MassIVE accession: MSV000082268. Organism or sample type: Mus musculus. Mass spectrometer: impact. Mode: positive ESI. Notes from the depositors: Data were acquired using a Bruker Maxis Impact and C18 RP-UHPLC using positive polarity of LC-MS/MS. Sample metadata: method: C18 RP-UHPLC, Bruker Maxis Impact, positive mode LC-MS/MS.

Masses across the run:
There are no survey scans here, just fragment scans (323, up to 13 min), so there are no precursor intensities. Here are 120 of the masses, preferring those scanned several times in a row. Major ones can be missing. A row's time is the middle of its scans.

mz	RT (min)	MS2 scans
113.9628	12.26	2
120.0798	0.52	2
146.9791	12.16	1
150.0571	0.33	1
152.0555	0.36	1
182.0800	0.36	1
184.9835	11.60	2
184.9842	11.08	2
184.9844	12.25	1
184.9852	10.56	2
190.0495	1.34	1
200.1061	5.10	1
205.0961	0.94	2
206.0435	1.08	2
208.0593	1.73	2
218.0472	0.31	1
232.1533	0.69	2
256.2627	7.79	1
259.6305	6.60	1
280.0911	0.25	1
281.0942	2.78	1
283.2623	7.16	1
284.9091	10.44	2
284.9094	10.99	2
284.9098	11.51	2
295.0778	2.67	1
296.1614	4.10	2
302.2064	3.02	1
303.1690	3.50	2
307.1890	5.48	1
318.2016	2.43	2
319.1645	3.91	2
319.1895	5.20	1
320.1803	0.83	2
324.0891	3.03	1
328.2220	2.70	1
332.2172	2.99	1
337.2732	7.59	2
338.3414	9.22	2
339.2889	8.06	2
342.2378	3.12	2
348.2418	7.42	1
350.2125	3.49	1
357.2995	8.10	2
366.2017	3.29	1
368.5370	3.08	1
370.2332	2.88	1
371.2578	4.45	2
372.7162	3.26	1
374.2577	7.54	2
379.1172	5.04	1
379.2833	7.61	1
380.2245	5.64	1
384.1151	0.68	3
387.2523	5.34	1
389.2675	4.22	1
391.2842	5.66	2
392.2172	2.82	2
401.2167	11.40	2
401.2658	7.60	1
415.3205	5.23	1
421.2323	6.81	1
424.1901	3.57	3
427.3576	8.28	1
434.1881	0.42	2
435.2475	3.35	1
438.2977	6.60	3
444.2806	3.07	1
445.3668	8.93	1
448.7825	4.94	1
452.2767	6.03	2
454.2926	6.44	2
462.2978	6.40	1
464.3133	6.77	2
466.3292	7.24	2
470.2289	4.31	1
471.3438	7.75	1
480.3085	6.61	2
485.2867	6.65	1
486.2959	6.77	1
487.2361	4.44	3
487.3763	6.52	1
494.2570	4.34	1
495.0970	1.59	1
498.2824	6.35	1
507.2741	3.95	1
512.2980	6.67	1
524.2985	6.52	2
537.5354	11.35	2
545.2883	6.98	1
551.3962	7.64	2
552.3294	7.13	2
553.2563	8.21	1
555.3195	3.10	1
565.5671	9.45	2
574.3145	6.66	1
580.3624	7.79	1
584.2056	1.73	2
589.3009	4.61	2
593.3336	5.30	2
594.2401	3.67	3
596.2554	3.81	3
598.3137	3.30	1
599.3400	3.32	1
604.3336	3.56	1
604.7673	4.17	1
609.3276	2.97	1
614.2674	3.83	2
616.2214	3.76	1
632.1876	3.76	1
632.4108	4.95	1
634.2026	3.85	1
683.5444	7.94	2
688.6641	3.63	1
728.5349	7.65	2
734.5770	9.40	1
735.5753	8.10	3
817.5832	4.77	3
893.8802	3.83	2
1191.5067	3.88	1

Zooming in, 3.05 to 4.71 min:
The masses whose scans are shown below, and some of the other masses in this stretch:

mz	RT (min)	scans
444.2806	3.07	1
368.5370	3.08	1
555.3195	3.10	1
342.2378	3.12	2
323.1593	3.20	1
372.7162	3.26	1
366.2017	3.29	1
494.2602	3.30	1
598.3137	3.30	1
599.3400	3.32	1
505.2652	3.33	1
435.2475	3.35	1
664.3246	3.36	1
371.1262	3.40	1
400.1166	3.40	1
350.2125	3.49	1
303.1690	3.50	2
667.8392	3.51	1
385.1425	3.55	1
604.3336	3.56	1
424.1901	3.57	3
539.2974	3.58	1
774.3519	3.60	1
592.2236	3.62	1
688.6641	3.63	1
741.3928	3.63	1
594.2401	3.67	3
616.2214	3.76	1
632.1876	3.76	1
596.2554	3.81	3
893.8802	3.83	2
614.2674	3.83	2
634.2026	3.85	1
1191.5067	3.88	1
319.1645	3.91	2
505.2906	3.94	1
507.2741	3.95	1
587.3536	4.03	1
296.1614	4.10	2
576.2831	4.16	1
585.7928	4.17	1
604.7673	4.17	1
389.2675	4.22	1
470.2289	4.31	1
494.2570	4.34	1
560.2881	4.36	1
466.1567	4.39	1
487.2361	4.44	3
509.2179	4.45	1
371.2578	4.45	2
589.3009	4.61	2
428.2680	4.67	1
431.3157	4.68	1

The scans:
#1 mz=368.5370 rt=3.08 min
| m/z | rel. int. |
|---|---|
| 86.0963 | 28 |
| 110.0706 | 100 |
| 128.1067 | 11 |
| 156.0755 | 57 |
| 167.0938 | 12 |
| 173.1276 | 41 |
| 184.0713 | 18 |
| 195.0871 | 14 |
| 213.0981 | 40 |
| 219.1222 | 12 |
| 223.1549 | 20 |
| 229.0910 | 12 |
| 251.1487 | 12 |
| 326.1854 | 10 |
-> Fragments with one fitting formula: 156.0755 C6H10N3O2+, 128.1067 C7H14NO+, 86.0963 C5H12N+. No formula scored well. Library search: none.

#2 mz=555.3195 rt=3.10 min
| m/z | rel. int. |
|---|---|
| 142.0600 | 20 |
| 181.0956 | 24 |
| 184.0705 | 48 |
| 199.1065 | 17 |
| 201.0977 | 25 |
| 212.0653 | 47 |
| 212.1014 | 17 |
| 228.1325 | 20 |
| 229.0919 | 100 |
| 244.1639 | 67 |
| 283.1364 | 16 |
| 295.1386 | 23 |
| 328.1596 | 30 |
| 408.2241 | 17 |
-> Fragments with one fitting formula: 142.0600 C5H8N3O2+. No formula scored well. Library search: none.

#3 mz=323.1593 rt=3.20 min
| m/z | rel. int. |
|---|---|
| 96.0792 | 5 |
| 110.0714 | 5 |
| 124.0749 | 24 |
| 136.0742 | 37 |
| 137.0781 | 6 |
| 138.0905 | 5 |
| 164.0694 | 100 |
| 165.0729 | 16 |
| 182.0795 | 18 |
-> Ion formula probably C16H23N2O5+. Confidence 0.51.
Assigned peaks:
  182.0795 C9H12NO3+ (loss of C7H11NO2)
  164.0694 C9H10NO2+ (loss of C7H13NO3)
  138.0905 C8H12NO+ (loss of C8H11NO4)
  136.0742 C8H10NO+ (loss of C8H13NO4)
  124.0749 C7H10NO+ (loss of C9H13NO4)
  96.0792 C6H10N+

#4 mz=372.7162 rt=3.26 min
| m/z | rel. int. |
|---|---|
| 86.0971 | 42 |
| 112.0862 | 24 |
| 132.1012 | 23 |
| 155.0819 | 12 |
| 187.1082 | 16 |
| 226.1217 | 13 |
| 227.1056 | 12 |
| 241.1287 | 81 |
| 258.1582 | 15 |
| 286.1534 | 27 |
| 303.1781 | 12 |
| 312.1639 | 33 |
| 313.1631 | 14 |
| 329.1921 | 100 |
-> Fragments with one fitting formula: 132.1012 C6H14NO2+. No formula scored well. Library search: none.

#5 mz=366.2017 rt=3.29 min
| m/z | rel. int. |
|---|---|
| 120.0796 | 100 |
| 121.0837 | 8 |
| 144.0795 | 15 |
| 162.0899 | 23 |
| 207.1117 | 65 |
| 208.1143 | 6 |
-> Ion C18H28N3O5+, likely [M+H]+ of C18H27N3O5; structure open. Confidence 1.00. Class: Polypeptides.
Ranked candidates for C18H27N3O5 [M+H]+:
  Ser-Phe-Leu, CC(C)CC(NC(=O)C(Cc1ccccc1)NC(=O)C(N)CO)C(=O)O, p=0.23
  Ser-Phe-Ile, CCC(C)C(NC(=O)C(Cc1ccccc1)NC(=O)C(N)CO)C(=O)O, p=0.15
  none of these, p=0.62
Assigned peaks:
  207.1117 C11H15N2O2+ (loss of C7H13NO3)
  162.0899 C10H12NO+
  144.0795 C10H10N+
  120.0796 C8H10N+

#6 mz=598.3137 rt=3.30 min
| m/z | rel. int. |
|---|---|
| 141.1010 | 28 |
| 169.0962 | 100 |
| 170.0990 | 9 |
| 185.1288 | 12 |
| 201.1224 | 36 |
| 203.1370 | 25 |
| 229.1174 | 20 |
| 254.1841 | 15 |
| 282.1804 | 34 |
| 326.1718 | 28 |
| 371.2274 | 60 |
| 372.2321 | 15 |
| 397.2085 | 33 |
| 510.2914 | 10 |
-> Fragments with one fitting formula: 169.0962 C8H13N2O2+. No formula scored well. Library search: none.

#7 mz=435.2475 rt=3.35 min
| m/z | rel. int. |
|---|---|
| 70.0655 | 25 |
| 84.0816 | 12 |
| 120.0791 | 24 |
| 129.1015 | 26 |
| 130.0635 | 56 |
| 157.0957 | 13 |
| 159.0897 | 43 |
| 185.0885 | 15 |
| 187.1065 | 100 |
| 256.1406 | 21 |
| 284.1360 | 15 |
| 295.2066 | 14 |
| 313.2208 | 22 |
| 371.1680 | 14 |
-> Fragments with one fitting formula: 130.0635 C9H8N+, 129.1015 C6H13N2O+, 70.0655 C4H8N+. Often a marker: 130.0635 (indole methylene), 70.0655 (proline immonium); isomers are possible. No formula scored well. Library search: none.

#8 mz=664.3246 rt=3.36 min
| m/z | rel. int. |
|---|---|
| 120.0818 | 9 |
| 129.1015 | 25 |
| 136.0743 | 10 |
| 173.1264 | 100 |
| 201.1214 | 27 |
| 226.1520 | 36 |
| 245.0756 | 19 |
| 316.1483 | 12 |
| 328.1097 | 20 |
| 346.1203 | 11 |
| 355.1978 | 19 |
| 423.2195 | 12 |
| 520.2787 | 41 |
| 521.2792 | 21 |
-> Fragments with one fitting formula: 129.1015 C6H13N2O+. No formula scored well. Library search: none.

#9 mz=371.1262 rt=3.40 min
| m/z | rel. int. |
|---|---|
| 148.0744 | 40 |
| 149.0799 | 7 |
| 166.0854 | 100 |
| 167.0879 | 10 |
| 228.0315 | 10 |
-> Formula candidates: C16H23N2O6S+, score 0.53. Top candidate: [M+H]+ of C16H22N2O6S. Under C16H23N2O6S+: assigned ions: 228.0315 C9H10NO4S+, 166.0854 C9H12NO2+, 148.0744 C9H10NO+. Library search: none.

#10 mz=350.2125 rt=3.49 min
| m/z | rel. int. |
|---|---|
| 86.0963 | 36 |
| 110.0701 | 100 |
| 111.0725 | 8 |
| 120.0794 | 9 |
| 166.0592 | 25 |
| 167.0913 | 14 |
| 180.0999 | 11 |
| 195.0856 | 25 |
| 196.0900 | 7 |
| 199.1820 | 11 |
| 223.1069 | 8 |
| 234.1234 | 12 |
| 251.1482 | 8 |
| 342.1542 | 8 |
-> Fragments with one fitting formula: 120.0794 C8H10N+, 110.0701 C5H8N3+, 86.0963 C5H12N+. Often a marker: 110.0701 (histidine immonium), 86.0963 (leucine or isoleucine immonium); isomers are possible. No formula scored well. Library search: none.

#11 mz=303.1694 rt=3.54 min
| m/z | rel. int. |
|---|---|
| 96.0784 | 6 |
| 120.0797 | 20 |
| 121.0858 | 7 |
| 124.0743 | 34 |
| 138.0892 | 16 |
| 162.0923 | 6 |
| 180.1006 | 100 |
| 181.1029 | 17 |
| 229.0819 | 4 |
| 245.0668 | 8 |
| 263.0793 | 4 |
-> Ion formula probably C17H23N2O3+. Confidence 0.53.
Assigned peaks:
  180.1006 C10H14NO2+ (loss of C7H9NO)
  124.0743 C7H10NO+ (loss of C10H13NO2)
  120.0797 C8H10N+ (loss of C9H13NO3)

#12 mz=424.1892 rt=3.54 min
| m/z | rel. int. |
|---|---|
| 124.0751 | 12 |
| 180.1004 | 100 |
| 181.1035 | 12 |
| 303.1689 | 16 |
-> Fragments with one fitting formula: 124.0751 C7H10NO+. Formula candidates: C20H30N3O5S+, score 0.34. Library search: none.

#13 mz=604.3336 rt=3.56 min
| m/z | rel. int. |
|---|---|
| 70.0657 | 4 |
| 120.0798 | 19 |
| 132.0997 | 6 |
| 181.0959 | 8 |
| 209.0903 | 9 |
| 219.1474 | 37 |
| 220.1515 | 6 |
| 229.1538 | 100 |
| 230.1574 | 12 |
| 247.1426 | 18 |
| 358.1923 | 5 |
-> Ion C30H46N5O8+, likely [M+H]+ of C30H45N5O8; structure open. Confidence 0.86. Class: Polypeptides.
Assigned peaks:
  358.1923 C11H28N5O8+
  247.1426 C14H19N2O2+
  229.1538 C11H21N2O3+
  219.1474 C13H19N2O+
  209.0903 C10H13N2O3+
  181.0959 C9H13N2O2+
  120.0798 C8H10N+

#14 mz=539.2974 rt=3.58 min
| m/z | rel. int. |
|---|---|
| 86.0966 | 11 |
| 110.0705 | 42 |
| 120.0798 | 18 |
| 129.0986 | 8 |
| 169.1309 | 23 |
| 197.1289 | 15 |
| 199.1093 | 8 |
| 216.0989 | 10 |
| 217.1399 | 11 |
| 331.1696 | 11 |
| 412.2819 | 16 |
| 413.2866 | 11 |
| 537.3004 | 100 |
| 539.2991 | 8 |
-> Fragments with one fitting formula: 120.0798 C8H10N+, 110.0705 C5H8N3+, 86.0966 C5H12N+. Often a marker: 120.0798 (phenylalanine immonium), 110.0705 (histidine immonium); isomers are possible. No formula scored well. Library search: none.

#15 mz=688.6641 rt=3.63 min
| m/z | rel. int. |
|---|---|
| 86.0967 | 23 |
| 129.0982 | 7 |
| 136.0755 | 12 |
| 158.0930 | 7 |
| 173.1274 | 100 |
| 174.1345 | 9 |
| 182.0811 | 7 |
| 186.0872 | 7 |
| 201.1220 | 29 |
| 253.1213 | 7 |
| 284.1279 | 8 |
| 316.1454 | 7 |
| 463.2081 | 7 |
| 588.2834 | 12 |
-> Fragments with one fitting formula: 136.0755 C8H10NO+, 86.0967 C5H12N+. Often a marker: 86.0967 (leucine or isoleucine immonium); isomers are possible. No formula scored well. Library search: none.

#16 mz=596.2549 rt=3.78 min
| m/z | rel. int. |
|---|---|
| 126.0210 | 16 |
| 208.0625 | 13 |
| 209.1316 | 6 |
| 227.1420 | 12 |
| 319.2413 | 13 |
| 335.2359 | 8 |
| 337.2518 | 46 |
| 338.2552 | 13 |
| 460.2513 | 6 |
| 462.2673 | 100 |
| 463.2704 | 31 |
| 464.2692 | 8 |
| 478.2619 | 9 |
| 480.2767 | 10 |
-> Tentatively 3-Sulfocholyltaurine, CC(CCC(=O)NCCS(=O)(=O)O)C1CCC2C3C(O)CC4CC(OS(=O)(=O)O)CCC4(C)C3CC(O)C12C or a related isomer (C26H45NO10S2, [M+H]+). Confidence 0.52. Class: Steroids and steroid derivatives.
Ranked candidates for C26H45NO10S2 [M+H]+:
  3-Sulfocholyltaurine, CC(CCC(=O)NCCS(=O)(=O)O)C1CCC2C3C(O)CC4CC(OS(=O)(=O)O)CCC4(C)C3CC(O)C12C, p=0.40
  CC(CCC(=O)NCCS(=O)(=O)O)C1CCC2C3C(OS(=O)(=O)O)CC4CC(O)CCC4(C)C3CC(O)C12C, p=0.13
  CC(CCC(=O)NCCS(=O)(=O)O)C1CCC2C3C(OS(=O)(=O)O)C(O)C4CC(O)CCC4(C)C3CCC12C, p=0.06
  none of these, p=0.41
Assigned peaks:
  337.2518 C24H33O+
  335.2359 C24H31O+
  319.2413 C24H31+
  227.1420 C16H19O+
  209.1316 C16H17+
  208.0625 C7H14NO4S+
  126.0210 C2H8NO3S+

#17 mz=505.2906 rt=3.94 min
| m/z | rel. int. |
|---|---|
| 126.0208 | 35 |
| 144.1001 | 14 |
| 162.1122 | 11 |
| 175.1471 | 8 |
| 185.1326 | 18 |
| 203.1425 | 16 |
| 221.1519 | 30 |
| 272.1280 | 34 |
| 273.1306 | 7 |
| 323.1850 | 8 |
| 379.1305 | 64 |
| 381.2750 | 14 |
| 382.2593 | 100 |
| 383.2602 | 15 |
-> Fragments with one fitting formula: 162.1122 C7H16NO3+. No formula scored well. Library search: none.

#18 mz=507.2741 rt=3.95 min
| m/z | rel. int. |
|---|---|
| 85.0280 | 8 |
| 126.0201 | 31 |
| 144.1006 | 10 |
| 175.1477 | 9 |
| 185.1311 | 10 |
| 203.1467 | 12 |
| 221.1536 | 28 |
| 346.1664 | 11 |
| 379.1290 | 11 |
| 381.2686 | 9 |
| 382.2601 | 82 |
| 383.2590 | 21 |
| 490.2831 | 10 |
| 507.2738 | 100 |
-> Fragments with one fitting formula: 85.0280 C4H5O2+. No formula scored well. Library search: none.

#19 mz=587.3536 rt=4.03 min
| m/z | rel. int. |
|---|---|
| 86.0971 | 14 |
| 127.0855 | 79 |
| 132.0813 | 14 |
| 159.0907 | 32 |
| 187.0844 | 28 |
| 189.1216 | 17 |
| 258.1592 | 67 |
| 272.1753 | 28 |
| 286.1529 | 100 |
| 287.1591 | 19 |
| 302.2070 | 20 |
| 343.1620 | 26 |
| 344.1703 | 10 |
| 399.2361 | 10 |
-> Fragments with one fitting formula: 159.0907 C10H11N2+. Often a marker: 159.0907 (tryptophan immonium); isomers are possible. No formula scored well. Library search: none.

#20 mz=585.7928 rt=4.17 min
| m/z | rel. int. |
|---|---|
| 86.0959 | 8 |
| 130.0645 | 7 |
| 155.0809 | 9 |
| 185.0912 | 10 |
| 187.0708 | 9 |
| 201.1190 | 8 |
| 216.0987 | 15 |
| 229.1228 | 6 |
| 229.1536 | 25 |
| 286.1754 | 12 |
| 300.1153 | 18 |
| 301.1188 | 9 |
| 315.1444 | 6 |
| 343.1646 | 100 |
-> Fragments with one fitting formula: 130.0645 C9H8N+, 86.0959 C5H12N+. No formula scored well. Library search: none.

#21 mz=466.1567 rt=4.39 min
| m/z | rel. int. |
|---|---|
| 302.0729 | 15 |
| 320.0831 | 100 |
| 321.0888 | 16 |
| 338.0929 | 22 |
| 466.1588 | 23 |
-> No formula scored well. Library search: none.

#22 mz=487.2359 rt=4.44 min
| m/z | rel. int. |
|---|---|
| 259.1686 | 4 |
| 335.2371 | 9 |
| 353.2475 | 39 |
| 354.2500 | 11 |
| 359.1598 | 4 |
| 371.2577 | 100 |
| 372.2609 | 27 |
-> Ion C24H39O8S+, likely [M+H]+ of C24H38O8S; structure open. Confidence 0.71. Class: Steroids and steroid derivatives.
Ranked candidates for C24H38O8S [M+H]+:
  CC(CCC(=O)O)C1CCC2C3C(OS(=O)(=O)O)CC4CC(=O)CCC4(C)C3CC(O)C12C, p=0.34
  CC(CCC(=O)O)C1CCC2C3C(O)C=C4CC(OS(=O)(=O)O)CCC4(C)C3CC(O)C12C (in silico), p=0.03
  none of these, p=0.63
Assigned peaks:
  371.2577 C21H39O3S+ (loss of C3O5)
  353.2475 C21H37O2S+ (loss of C3H2O6)
  335.2371 C21H35OS+ (loss of C3H4O7)
  259.1686 C17H23O2+

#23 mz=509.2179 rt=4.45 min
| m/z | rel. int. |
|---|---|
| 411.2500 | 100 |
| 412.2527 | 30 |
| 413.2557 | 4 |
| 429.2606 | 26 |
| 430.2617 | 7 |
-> Comes out with scan 22, and together they fit one molecule, C24H38O8S, as [M+H]+ there and [M+Na]+ here. The ion is then C24H38NaO8S+.
Assigned peaks:
  429.2606 C24H38NaO5+ (loss of SO3)
  411.2500 C24H36NaO4+ (loss of H2O4S)

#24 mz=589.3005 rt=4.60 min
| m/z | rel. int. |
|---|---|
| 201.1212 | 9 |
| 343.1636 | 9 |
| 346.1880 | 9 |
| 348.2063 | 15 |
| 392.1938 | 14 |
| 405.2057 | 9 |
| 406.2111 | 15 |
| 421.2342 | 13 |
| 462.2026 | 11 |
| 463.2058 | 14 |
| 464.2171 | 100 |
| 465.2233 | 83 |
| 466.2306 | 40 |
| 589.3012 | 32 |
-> Ion C33H41N4O6+, likely [M+H]+ of C33H40N4O6; structure open. Confidence 0.85. Class: Tetrapyrroles and derivatives.
Ranked candidates for C33H40N4O6 [M+H]+:
  CC=C1C(=CC2=NC(=Cc3[nH]c(CC4NC(=O)C(CC)=C4C)c(C)c3CCC(=O)O)C(CCC(=O)O)=C2C)NC(=O)C1C (in silico), p=0.13
  none of these, p=0.87
Assigned peaks:
  589.3012 precursor
  466.2306 C26H32N3O5+ (loss of C7H9NO)
  465.2233 C28H33O6+ (loss of C5H8N4)
  463.2058 C26H29N3O5+•
  462.2026 C31H28NO3+
  406.2111 C24H28N3O3+ (loss of C9H13NO3)
  392.1938 C23H26N3O3+ (loss of C10H15NO3)
  346.1880 C22H24N3O+
  343.1636 C19H23N2O4+
  201.1212 C9H17N2O3+

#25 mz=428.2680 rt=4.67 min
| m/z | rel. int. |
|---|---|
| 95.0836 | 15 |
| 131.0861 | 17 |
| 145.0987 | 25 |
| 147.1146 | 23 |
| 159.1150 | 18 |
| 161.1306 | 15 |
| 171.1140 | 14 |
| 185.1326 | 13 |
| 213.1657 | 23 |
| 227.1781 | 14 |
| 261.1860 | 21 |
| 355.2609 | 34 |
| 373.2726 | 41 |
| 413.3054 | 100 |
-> Fragments with one fitting formula: 161.1306 C12H17+, 159.1150 C12H15+. No formula scored well. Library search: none.

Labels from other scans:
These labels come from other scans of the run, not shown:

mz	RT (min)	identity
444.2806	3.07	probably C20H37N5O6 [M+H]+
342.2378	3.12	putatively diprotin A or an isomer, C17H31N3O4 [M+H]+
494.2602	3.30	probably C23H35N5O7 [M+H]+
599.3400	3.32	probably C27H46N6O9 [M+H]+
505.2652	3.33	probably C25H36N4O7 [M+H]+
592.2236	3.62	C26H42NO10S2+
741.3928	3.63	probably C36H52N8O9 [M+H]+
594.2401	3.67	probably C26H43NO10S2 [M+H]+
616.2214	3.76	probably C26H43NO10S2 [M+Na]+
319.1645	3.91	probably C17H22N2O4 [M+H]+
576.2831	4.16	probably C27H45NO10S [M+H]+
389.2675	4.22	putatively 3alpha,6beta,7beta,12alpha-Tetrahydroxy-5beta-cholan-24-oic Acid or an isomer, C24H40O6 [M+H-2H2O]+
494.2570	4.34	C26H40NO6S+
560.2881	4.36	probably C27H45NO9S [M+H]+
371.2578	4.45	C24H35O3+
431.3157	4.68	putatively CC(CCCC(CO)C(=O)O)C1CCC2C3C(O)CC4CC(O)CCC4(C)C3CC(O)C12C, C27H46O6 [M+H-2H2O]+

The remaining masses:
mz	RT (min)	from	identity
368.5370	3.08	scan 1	unknown
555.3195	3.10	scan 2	unknown
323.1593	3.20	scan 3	tentatively C16H23N2O5+
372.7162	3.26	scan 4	unknown
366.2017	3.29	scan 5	probably C18H27N3O5 [M+H]+
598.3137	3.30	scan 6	unknown
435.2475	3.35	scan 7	unknown
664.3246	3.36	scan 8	unknown
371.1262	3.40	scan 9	unknown
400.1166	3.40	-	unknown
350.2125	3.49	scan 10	unknown
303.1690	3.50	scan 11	tentatively C17H23N2O3+
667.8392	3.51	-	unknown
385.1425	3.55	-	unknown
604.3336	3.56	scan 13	probably C30H45N5O8 [M+H]+
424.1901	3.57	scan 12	unknown
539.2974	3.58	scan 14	unknown
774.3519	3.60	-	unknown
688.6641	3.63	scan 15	unknown
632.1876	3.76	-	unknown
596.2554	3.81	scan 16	tentatively 3-Sulfocholyltaurine or an isomer, C26H45NO10S2 [M+H]+
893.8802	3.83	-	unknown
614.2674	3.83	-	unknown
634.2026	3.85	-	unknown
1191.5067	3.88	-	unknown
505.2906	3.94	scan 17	unknown
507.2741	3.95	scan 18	unknown
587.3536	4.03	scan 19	unknown
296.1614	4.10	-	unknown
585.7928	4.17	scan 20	unknown
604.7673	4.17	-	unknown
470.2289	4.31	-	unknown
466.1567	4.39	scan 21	unknown
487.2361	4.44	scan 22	probably C24H38O8S [M+H]+
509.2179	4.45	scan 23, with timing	probably [M+Na]+ of the molecule that gives 487.2361 (C24H38O8S)
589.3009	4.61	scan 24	probably C33H40N4O6 [M+H]+
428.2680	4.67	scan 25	unknown

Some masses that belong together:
- At 4.44 min, 2 masses probably come from one molecule, C24H38O8S: 487.2361 [M+H]+ and 509.2179 [M+Na]+.